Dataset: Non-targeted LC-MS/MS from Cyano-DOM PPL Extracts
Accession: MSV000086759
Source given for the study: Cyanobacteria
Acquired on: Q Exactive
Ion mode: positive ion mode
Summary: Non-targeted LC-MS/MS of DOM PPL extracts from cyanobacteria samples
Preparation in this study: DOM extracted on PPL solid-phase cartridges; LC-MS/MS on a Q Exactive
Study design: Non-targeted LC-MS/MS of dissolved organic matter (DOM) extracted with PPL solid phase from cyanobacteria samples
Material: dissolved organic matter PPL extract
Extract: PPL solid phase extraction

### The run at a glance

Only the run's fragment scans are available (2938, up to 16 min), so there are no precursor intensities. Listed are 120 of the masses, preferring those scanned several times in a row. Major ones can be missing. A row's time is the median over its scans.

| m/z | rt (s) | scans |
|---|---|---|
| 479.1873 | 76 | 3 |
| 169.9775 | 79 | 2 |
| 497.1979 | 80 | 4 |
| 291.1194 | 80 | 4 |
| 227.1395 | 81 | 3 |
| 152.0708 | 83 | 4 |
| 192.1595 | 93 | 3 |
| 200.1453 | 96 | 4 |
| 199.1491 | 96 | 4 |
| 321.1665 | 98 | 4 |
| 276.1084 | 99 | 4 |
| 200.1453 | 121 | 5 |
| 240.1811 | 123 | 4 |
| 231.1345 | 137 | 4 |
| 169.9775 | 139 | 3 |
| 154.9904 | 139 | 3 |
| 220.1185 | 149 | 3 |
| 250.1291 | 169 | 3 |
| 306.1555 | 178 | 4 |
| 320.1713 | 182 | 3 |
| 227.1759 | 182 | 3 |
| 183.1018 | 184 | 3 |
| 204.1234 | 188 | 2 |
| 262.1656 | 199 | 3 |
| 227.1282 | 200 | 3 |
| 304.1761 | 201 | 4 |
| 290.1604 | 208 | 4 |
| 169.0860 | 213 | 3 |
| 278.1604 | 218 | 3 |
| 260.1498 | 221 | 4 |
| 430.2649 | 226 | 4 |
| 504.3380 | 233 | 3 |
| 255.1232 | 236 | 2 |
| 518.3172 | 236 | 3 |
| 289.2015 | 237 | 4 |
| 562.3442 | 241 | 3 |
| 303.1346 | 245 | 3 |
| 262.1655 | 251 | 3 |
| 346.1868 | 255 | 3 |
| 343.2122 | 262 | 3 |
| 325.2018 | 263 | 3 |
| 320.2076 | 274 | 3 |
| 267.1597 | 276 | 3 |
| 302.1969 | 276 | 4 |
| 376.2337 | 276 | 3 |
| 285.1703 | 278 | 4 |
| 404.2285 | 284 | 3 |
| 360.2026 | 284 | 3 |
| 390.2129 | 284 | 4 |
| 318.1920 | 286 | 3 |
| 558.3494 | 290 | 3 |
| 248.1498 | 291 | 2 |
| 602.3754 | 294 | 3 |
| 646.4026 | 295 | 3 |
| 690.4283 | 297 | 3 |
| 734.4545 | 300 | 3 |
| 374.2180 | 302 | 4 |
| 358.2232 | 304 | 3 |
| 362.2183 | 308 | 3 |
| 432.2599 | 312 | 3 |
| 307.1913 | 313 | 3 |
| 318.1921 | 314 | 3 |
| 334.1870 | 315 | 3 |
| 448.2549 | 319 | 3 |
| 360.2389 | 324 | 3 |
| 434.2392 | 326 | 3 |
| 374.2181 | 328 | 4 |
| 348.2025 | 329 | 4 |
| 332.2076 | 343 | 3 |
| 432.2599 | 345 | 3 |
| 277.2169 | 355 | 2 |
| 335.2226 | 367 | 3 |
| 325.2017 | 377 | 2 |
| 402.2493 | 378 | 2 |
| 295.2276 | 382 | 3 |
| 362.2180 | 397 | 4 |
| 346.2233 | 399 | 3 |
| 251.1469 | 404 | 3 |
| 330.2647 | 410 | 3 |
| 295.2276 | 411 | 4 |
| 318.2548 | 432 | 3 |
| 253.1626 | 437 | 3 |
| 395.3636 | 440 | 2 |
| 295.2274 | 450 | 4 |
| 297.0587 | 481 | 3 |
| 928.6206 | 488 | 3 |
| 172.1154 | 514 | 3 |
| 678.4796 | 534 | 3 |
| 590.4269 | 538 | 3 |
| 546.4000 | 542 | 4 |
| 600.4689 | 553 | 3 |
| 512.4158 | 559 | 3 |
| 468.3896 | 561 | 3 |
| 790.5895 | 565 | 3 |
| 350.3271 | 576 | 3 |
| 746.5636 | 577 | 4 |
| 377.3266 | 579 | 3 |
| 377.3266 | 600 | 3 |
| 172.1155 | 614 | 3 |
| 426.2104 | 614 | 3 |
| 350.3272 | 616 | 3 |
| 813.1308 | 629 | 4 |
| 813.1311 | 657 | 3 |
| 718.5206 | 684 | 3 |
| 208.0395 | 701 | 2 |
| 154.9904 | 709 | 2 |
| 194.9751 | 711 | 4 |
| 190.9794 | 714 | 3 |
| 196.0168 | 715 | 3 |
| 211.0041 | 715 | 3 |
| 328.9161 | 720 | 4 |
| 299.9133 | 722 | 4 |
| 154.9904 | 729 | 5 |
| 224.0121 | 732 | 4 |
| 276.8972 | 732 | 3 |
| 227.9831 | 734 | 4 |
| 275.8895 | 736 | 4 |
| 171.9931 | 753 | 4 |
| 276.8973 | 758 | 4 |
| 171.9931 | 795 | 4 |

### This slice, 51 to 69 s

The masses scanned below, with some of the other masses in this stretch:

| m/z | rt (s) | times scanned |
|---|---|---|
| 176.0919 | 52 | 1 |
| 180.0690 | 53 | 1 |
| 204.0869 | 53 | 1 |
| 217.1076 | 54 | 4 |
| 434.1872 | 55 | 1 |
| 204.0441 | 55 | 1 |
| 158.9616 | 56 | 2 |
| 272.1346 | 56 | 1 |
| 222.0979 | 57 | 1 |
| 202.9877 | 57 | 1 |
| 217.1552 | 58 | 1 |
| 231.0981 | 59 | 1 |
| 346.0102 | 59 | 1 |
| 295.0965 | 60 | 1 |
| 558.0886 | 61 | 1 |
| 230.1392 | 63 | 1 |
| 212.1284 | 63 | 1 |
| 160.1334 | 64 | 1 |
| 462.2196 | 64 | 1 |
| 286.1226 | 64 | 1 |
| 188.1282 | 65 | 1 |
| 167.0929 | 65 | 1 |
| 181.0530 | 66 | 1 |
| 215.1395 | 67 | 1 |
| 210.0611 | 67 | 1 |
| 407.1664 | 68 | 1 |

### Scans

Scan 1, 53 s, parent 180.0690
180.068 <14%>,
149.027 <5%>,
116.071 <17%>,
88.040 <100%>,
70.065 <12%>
Likely 2-(methylamino)-4-methylsulfinylbutanoic acid, CNC(CC[S+](C)[O-])C(=O)O (C6H13NO3S, [M+H]+). Class: Carboxylic acids and derivatives.
Annotated peaks:
180.068 C6H14NO3S+ (precursor)
149.027 C5H9O3S+ (CH5N lost)
116.071 C5H10NO2+ from *CCC(NC)C(=O)O
88.040 C3H6NO2+ (C3H8OS lost)
70.065 C4H8N+
Possible structures for C6H13NO3S [M+H]+ (probability):
2-(methylamino)-4-methylsulfinylbutanoic acid, CNC(CC[S+](C)[O-])C(=O)O, p=0.74
none of these, p=0.26

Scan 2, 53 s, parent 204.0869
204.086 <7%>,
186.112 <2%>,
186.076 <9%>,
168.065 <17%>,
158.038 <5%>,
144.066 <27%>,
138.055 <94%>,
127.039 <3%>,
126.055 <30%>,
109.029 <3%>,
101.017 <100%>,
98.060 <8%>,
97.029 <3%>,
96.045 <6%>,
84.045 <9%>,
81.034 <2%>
The ion is C8H14NO5+. Class: Organooxygen compounds.
Annotated peaks:
204.086 C8H14NO5+ (precursor)
186.076 C8H12NO4+ (H2O lost)
168.065 C8H10NO3+ (2 H2O lost)
144.066 C6H10NO3+ (C2H4O2 lost)
138.055 C7H8NO2+
126.055 C6H8NO2+ (C2H6O3 lost)
98.060 C5H8NO+
96.045 C5H6NO+
84.045 C4H6NO+

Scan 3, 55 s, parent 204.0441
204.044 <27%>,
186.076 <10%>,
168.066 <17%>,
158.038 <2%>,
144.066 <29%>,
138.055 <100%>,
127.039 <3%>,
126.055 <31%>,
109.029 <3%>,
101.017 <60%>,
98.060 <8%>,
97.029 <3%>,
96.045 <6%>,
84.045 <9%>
Fragments with one fitting formula: 168.066 C8H10NO3+, 144.066 C6H10NO3+, 138.055 C7H8NO2+, 126.055 C6H8NO2+, 98.060 C5H8NO+, 96.045 C5H6NO+, 84.045 C4H6NO+.

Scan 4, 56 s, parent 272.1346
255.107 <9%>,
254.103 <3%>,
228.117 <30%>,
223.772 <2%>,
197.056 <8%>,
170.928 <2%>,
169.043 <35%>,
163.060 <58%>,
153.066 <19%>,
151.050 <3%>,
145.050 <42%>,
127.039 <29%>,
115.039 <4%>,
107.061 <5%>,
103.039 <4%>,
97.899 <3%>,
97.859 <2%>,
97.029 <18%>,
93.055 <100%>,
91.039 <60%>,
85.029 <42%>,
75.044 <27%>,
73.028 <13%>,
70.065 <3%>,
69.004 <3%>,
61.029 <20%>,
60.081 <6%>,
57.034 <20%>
Tentatively 2-(alpha-galactosyl)glycerol, OCC(CO)OC1OC(CO)C(O)C(O)C1O or a related isomer (C9H18O8, [M+NH4]+). Class: Glycerolipids.
Annotated peaks:
255.107 C9H19O8+ (NH3 lost)
163.060 C6H11O5+
145.050 C6H9O4+
127.039 C6H7O3+
97.029 C5H5O2+
93.055 C3H9O3+
91.039 C3H7O3+
85.029 C4H5O2+
75.044 C3H7O2+
73.028 C3H5O2+
61.029 C2H5O2+
57.034 C3H5O+

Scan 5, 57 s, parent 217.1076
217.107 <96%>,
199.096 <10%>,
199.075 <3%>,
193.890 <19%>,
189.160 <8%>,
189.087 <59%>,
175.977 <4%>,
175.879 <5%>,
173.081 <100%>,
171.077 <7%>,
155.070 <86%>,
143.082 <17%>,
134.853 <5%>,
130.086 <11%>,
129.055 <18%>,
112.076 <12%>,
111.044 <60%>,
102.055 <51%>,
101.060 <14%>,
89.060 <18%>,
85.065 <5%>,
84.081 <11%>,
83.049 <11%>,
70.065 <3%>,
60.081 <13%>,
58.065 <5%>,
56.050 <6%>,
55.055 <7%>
Precursor loses H2O to 199.096. Fragments with one fitting formula: 171.077 C7H11N2O3+, 155.070 C8H11O3+, 143.082 C6H11N2O2+, 129.055 C6H9O3+, 112.076 C6H10NO+, 111.044 C6H7O2+, 101.060 C5H9O2+, 89.060 C4H9O2+, 85.065 C5H9O+, 84.081 C5H10N+, 83.049 C5H7O+, 60.081 C3H10N+, 56.050 C3H6N+, 55.055 C4H7+. Often a marker: 89.060 (polyethylene glycol unit); isomers are possible.

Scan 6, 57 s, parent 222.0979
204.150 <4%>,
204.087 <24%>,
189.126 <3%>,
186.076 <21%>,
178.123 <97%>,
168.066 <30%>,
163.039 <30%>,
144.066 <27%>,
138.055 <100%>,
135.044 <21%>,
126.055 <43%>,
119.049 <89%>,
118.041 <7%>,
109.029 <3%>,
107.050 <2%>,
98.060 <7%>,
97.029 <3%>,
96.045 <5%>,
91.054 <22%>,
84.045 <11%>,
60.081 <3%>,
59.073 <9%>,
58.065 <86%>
Tentatively N-acetylglucosamine, CC(=O)NC1C(O)OC(CO)C(O)C1O or a related isomer (C8H15NO6, [M+H]+). Class: Organooxygen compounds.
Annotated peaks:
204.087 C8H14NO5+ (H2O lost)
186.076 C8H12NO4+ (2 H2O lost)
168.066 C8H10NO3+ (3 H2O lost)
144.066 C6H10NO3+ (C2H6O3 lost)
138.055 C7H8NO2+
126.055 C6H8NO2+
98.060 C5H8NO+
96.045 C5H6NO+
91.054 C7H7+
84.045 C4H6NO+
58.065 C3H8N+
Possible structures for C8H15NO6 [M+H]+ (probability):
N-acetylglucosamine, CC(=O)NC1C(O)OC(CO)C(O)C1O, p=0.19
N-Acetyl-D-Mannosamine, CC(=O)NC(C=O)C(O)C(O)C(O)CO, p=0.11
none of these, p=0.70

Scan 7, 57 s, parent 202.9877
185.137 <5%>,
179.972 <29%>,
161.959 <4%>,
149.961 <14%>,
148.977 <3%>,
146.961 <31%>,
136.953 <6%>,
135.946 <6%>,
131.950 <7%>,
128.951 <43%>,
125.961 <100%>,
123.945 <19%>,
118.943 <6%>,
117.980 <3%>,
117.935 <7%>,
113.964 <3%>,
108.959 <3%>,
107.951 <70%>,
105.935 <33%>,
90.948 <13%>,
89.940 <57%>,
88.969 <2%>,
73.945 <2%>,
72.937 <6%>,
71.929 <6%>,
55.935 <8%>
Reads as inorganic or metal-containing ion.

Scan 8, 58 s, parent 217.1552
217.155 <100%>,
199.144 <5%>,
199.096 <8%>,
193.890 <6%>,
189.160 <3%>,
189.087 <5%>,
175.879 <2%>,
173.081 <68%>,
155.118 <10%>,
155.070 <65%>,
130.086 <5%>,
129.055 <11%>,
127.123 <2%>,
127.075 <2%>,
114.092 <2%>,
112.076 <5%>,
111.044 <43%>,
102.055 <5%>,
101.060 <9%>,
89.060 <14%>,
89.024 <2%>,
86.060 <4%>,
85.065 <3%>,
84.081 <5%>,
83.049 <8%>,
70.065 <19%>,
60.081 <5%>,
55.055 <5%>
Ion formula probably C10H21N2O3+. This scan alone may not settle the call.

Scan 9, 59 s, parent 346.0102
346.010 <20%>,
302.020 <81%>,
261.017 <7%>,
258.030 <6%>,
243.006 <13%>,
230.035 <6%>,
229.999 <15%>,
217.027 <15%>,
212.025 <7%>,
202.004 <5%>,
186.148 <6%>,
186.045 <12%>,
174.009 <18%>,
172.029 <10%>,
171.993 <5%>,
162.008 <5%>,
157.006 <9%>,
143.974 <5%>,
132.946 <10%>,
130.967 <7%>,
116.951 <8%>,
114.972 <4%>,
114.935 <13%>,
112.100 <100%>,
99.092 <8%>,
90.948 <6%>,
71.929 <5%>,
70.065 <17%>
Likely iron adduct ion: FeC10H14N2O8+.

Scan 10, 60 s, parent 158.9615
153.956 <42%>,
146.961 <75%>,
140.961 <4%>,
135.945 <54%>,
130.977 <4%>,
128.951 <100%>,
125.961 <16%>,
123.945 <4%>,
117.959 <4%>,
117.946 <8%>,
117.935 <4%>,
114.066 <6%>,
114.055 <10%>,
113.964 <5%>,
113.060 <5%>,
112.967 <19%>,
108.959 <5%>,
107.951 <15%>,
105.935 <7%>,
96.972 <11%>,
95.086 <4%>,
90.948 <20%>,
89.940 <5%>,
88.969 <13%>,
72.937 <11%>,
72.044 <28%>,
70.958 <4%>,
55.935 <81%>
Reads as salt cluster ion.

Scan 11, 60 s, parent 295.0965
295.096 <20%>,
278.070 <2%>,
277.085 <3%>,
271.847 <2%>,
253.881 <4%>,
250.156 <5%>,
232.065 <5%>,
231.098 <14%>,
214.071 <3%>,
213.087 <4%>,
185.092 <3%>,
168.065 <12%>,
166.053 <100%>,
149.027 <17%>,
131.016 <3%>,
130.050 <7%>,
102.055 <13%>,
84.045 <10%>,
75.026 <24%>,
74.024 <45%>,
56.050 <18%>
Tentatively gamma-Glutamyl-methionine sulfoxide, C[S+]([O-])CCC(NC(=O)CCC(N)C(=O)O)C(=O)O (C10H18N2O6S, [M+H]+). Class: Carboxylic acids and derivatives.
Annotated peaks:
295.096 C10H19N2O6S+ (precursor)
232.065 C9H14NO4S+ (CH5NO2 lost)
231.098 C9H15N2O5+ (CH4OS lost)
213.087 C9H13N2O4+
168.065 C8H10NO3+
166.053 C5H12NO3S+
149.027 C5H9O3S+
130.050 C5H8NO3+
102.055 C4H8NO2+
84.045 C4H6NO+
75.026 C3H7S+
74.024 C2H4NO2+
56.050 C3H6N+
Possible structures for C10H18N2O6S [M+H]+ (probability):
gamma-Glutamyl-methionine sulfoxide, C[S+]([O-])CCC(NC(=O)CCC(N)C(=O)O)C(=O)O, p=0.55
C[S+]([O-])CCC(NC(=O)C(N)CCC(=O)O)C(=O)O, p=0.04
none of these, p=0.41

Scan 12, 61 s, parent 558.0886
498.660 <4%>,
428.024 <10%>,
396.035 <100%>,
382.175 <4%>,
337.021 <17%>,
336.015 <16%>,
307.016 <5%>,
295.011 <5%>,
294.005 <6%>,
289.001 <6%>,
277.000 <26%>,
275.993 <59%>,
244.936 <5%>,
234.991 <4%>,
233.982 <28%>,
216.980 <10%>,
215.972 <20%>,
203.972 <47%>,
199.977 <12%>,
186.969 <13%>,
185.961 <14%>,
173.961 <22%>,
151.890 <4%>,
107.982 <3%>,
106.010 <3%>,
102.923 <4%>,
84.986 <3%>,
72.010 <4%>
Precursor loses C6H10O5 to 396.035, C12H20O10 to 233.982.

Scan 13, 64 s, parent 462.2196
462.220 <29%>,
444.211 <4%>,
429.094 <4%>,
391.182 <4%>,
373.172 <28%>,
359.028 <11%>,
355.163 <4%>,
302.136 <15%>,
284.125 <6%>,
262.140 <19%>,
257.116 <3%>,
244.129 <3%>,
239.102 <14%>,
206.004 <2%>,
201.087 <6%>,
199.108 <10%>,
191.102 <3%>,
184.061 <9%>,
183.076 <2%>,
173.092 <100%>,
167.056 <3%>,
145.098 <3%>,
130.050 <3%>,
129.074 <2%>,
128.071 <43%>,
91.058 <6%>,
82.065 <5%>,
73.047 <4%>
Tentatively Ala-gamma-Glu-meso-Dap-Ala, CC(N)C(=O)NC(CCC(=O)NC(CCCC(N)C(=O)O)C(=O)NC(C)C(=O)O)C(=O)O or a related isomer (C18H31N5O9, [M+H]+). Class: Carboxylic acids and derivatives.
Annotated peaks:
462.220 C18H32N5O9+ (precursor)
391.182 C15H27N4O8+ (C3H5NO lost)
373.172 C15H25N4O7+ (C3H7NO2 lost)
284.125 C12H18N3O5+
262.140 C10H20N3O5+
239.102 C11H15N2O4+
201.087 C8H13N2O4+
199.108 C9H15N2O3+
184.061 C8H10NO4+
173.092 C7H13N2O3+
128.071 C6H10NO2+
82.065 C5H8N+

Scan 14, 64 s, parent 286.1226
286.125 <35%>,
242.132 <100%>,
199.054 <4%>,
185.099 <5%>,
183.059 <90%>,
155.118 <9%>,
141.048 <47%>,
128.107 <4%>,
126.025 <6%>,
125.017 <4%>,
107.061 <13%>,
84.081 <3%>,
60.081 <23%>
Ion formula probably C12H20N3O3S+.
Annotated peaks:
286.125 C12H20N3O3S+ (precursor)
242.132 C11H20N3OS+ (CO2 lost)
185.099 C10H17OS+
183.059 C8H11N2OS+
155.118 C8H15N2O+
141.048 C6H9N2S+
125.017 C5H5N2S+
107.061 C6H7N2+
60.081 C3H10N+

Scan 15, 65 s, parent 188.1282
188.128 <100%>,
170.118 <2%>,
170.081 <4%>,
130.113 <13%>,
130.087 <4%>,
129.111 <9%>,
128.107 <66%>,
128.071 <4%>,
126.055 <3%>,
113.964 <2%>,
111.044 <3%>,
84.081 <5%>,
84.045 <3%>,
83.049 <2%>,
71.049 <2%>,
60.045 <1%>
Ion formula probably C9H18NO3+.
Annotated peaks:
188.128 C9H18NO3+ (precursor)
130.087 C6H12NO2+ (C3H6O lost)
128.107 C7H14NO+ (C2H4O2 lost)
128.071 C6H10NO2+ (C3H8O lost)
111.044 C6H7O2+
84.081 C5H10N+

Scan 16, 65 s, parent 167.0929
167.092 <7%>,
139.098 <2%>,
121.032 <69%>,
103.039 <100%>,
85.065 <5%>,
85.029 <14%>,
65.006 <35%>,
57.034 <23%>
C6H15O5+; most likely C6H14O5 as [M+H]+. No structure assigned.
Annotated peaks:
167.092 C6H15O5+ (precursor)
103.039 C4H7O3+
85.065 C5H9O+
85.029 C4H5O2+
57.034 C3H5O+
Possible structures for C6H14O5 [M+H]+ (probability):
Diglycerol, OCC(O)COCC(O)CO, p=0.21
2-(2-hydroxy-2-methoxyethoxy)-2-methoxyethanol, COC(O)COC(CO)OC, p=0.11
hexane-1,2,3,4,6-pentol, OCCC(O)C(O)C(O)CO, p=0.09
1,1,2-trimethoxypropane-1,2-diol, COC(C)(O)C(O)(OC)OC, p=0.07
Fucitol, CC(O)C(O)C(O)C(O)CO, p=0.05
none of these, p=0.47

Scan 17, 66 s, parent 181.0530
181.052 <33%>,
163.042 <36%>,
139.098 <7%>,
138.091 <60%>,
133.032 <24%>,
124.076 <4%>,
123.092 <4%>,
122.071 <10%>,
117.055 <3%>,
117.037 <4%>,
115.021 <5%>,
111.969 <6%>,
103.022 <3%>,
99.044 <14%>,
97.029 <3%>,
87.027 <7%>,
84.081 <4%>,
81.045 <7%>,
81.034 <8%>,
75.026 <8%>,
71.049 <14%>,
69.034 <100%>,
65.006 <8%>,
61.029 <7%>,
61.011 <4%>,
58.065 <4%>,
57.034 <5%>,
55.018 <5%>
C6H13O4S+; most likely C6H12O4S as [M+H]+. No structure assigned.
Annotated peaks:
181.052 C6H13O4S+ (precursor)
163.042 C6H11O3S+ (H2O lost)
133.032 C5H9O2S+ (CH4O2 lost)
115.021 C5H7OS+
99.044 C5H7O2+
87.027 C4H7S+ (C2H6O4 lost)
81.034 C5H5O+
75.026 C3H7S+
71.049 C4H7O+
69.034 C4H5O+
65.006 CH5OS+
61.029 C2H5O2+
61.011 C2H5S+
57.034 C3H5O+
55.018 C3H3O+
Possible structures for C6H12O4S [M+H]+ (probability):
C[S+]([O-])C=CC(O)C(O)CO (in silico), p=0.07
5-(hydroxymethyl)-3-methylsulfanyloxolane-2,4-diol, CSC1C(O)OC(CO)C1O, p=0.04
2-(hydroxymethyl)-4-methylsulfanyloxolane-3,4-diol, CSC1(O)COC(CO)C1O, p=0.03
none of these, p=0.86

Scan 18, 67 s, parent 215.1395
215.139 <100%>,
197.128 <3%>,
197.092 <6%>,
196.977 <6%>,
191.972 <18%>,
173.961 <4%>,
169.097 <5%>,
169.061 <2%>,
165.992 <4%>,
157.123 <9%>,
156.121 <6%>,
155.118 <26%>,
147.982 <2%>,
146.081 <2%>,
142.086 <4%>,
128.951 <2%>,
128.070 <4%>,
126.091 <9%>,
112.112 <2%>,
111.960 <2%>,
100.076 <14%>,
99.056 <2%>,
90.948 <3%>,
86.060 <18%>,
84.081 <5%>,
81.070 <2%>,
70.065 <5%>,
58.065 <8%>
C10H19N2O3+; most likely C10H18N2O3 as [M+H]+. No structure assigned.
Annotated peaks:
215.139 C10H19N2O3+ (precursor)
197.128 C10H17N2O2+ (H2O lost)
169.097 C8H13N2O2+ (C2H6O lost)
157.123 C9H17O2+ (CH2N2O lost)
155.118 C8H15N2O+ (C2H4O2 lost)
146.081 C6H12NO3+ (C4H7N lost)
142.086 C7H12NO2+ (C3H7NO lost)
128.070 C6H10NO2+ (C4H9NO lost)
126.091 C7H12NO+ (C3H7NO2 lost)
112.112 C7H14N+
100.076 C5H10NO+
99.056 C4H7N2O+
86.060 C4H8NO+
84.081 C5H10N+
81.070 C6H9+
70.065 C4H8N+
58.065 C3H8N+
Possible structures for C10H18N2O3 [M+H]+ (probability):
H-Pro-Val-OH, CC(C)C(NC(=O)C1CCCN1)C(=O)O, p=0.12
none of these, p=0.88

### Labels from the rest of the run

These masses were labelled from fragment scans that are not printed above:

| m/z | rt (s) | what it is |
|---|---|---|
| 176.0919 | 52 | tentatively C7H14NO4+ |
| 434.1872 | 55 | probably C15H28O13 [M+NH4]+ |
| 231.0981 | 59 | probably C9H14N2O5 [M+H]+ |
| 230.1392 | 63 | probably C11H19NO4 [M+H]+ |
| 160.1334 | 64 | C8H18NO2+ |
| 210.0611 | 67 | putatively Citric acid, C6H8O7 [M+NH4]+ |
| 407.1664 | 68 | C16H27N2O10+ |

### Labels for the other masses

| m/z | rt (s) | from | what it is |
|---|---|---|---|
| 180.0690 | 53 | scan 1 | likely 2-(methylamino)-4-methylsulfinylbutanoic acid, C6H13NO3S [M+H]+ |
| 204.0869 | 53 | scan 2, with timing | probably [M+H-H2O]+ of the molecule that gives 222.0979 (tentatively N-acetylglucosamine or an isomer) |
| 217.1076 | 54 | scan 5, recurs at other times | no label (perhaps background, or a peak's tail) |
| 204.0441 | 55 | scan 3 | no label |
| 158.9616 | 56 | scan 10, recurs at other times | probably a salt cluster ion (perhaps background, or a peak's tail) |
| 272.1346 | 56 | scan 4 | tentatively 2-(alpha-galactosyl)glycerol or an isomer, C9H18O8 [M+NH4]+ |
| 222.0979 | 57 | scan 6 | tentatively N-acetylglucosamine or an isomer, C8H15NO6 [M+H]+ |
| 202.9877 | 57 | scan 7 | probably an inorganic or metal-containing ion |
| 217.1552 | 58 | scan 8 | tentatively C10H21N2O3+ |
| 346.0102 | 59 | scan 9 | probably an iron adduct ion |
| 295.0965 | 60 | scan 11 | tentatively gamma-Glutamyl-methionine sulfoxide, C10H18N2O6S [M+H]+ |
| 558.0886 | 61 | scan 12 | no label |
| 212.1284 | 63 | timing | probably [M+H-H2O]+ of the molecule that gives 230.1392 (C11H19NO4) |
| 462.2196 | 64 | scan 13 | tentatively Ala-gamma-Glu-meso-Dap-Ala or an isomer, C18H31N5O9 [M+H]+ |
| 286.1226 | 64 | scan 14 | tentatively C12H20N3O3S+ |
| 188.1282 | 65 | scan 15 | tentatively C9H18NO3+ |
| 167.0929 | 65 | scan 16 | probably C6H14O5 [M+H]+ |
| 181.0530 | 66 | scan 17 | probably C6H12O4S [M+H]+ |
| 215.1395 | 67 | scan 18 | probably C10H18N2O3 [M+H]+ |

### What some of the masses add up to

- At 57 s, 2 masses probably come from one molecule, tentatively N-acetylglucosamine or an isomer (C8H15NO6): 222.0979 [M+H]+ and 204.0869 [M+H-H2O]+.
- At 63 s, 2 masses probably come from one molecule, C11H19NO4: 230.1392 [M+H]+ and 212.1284 [M+H-H2O]+.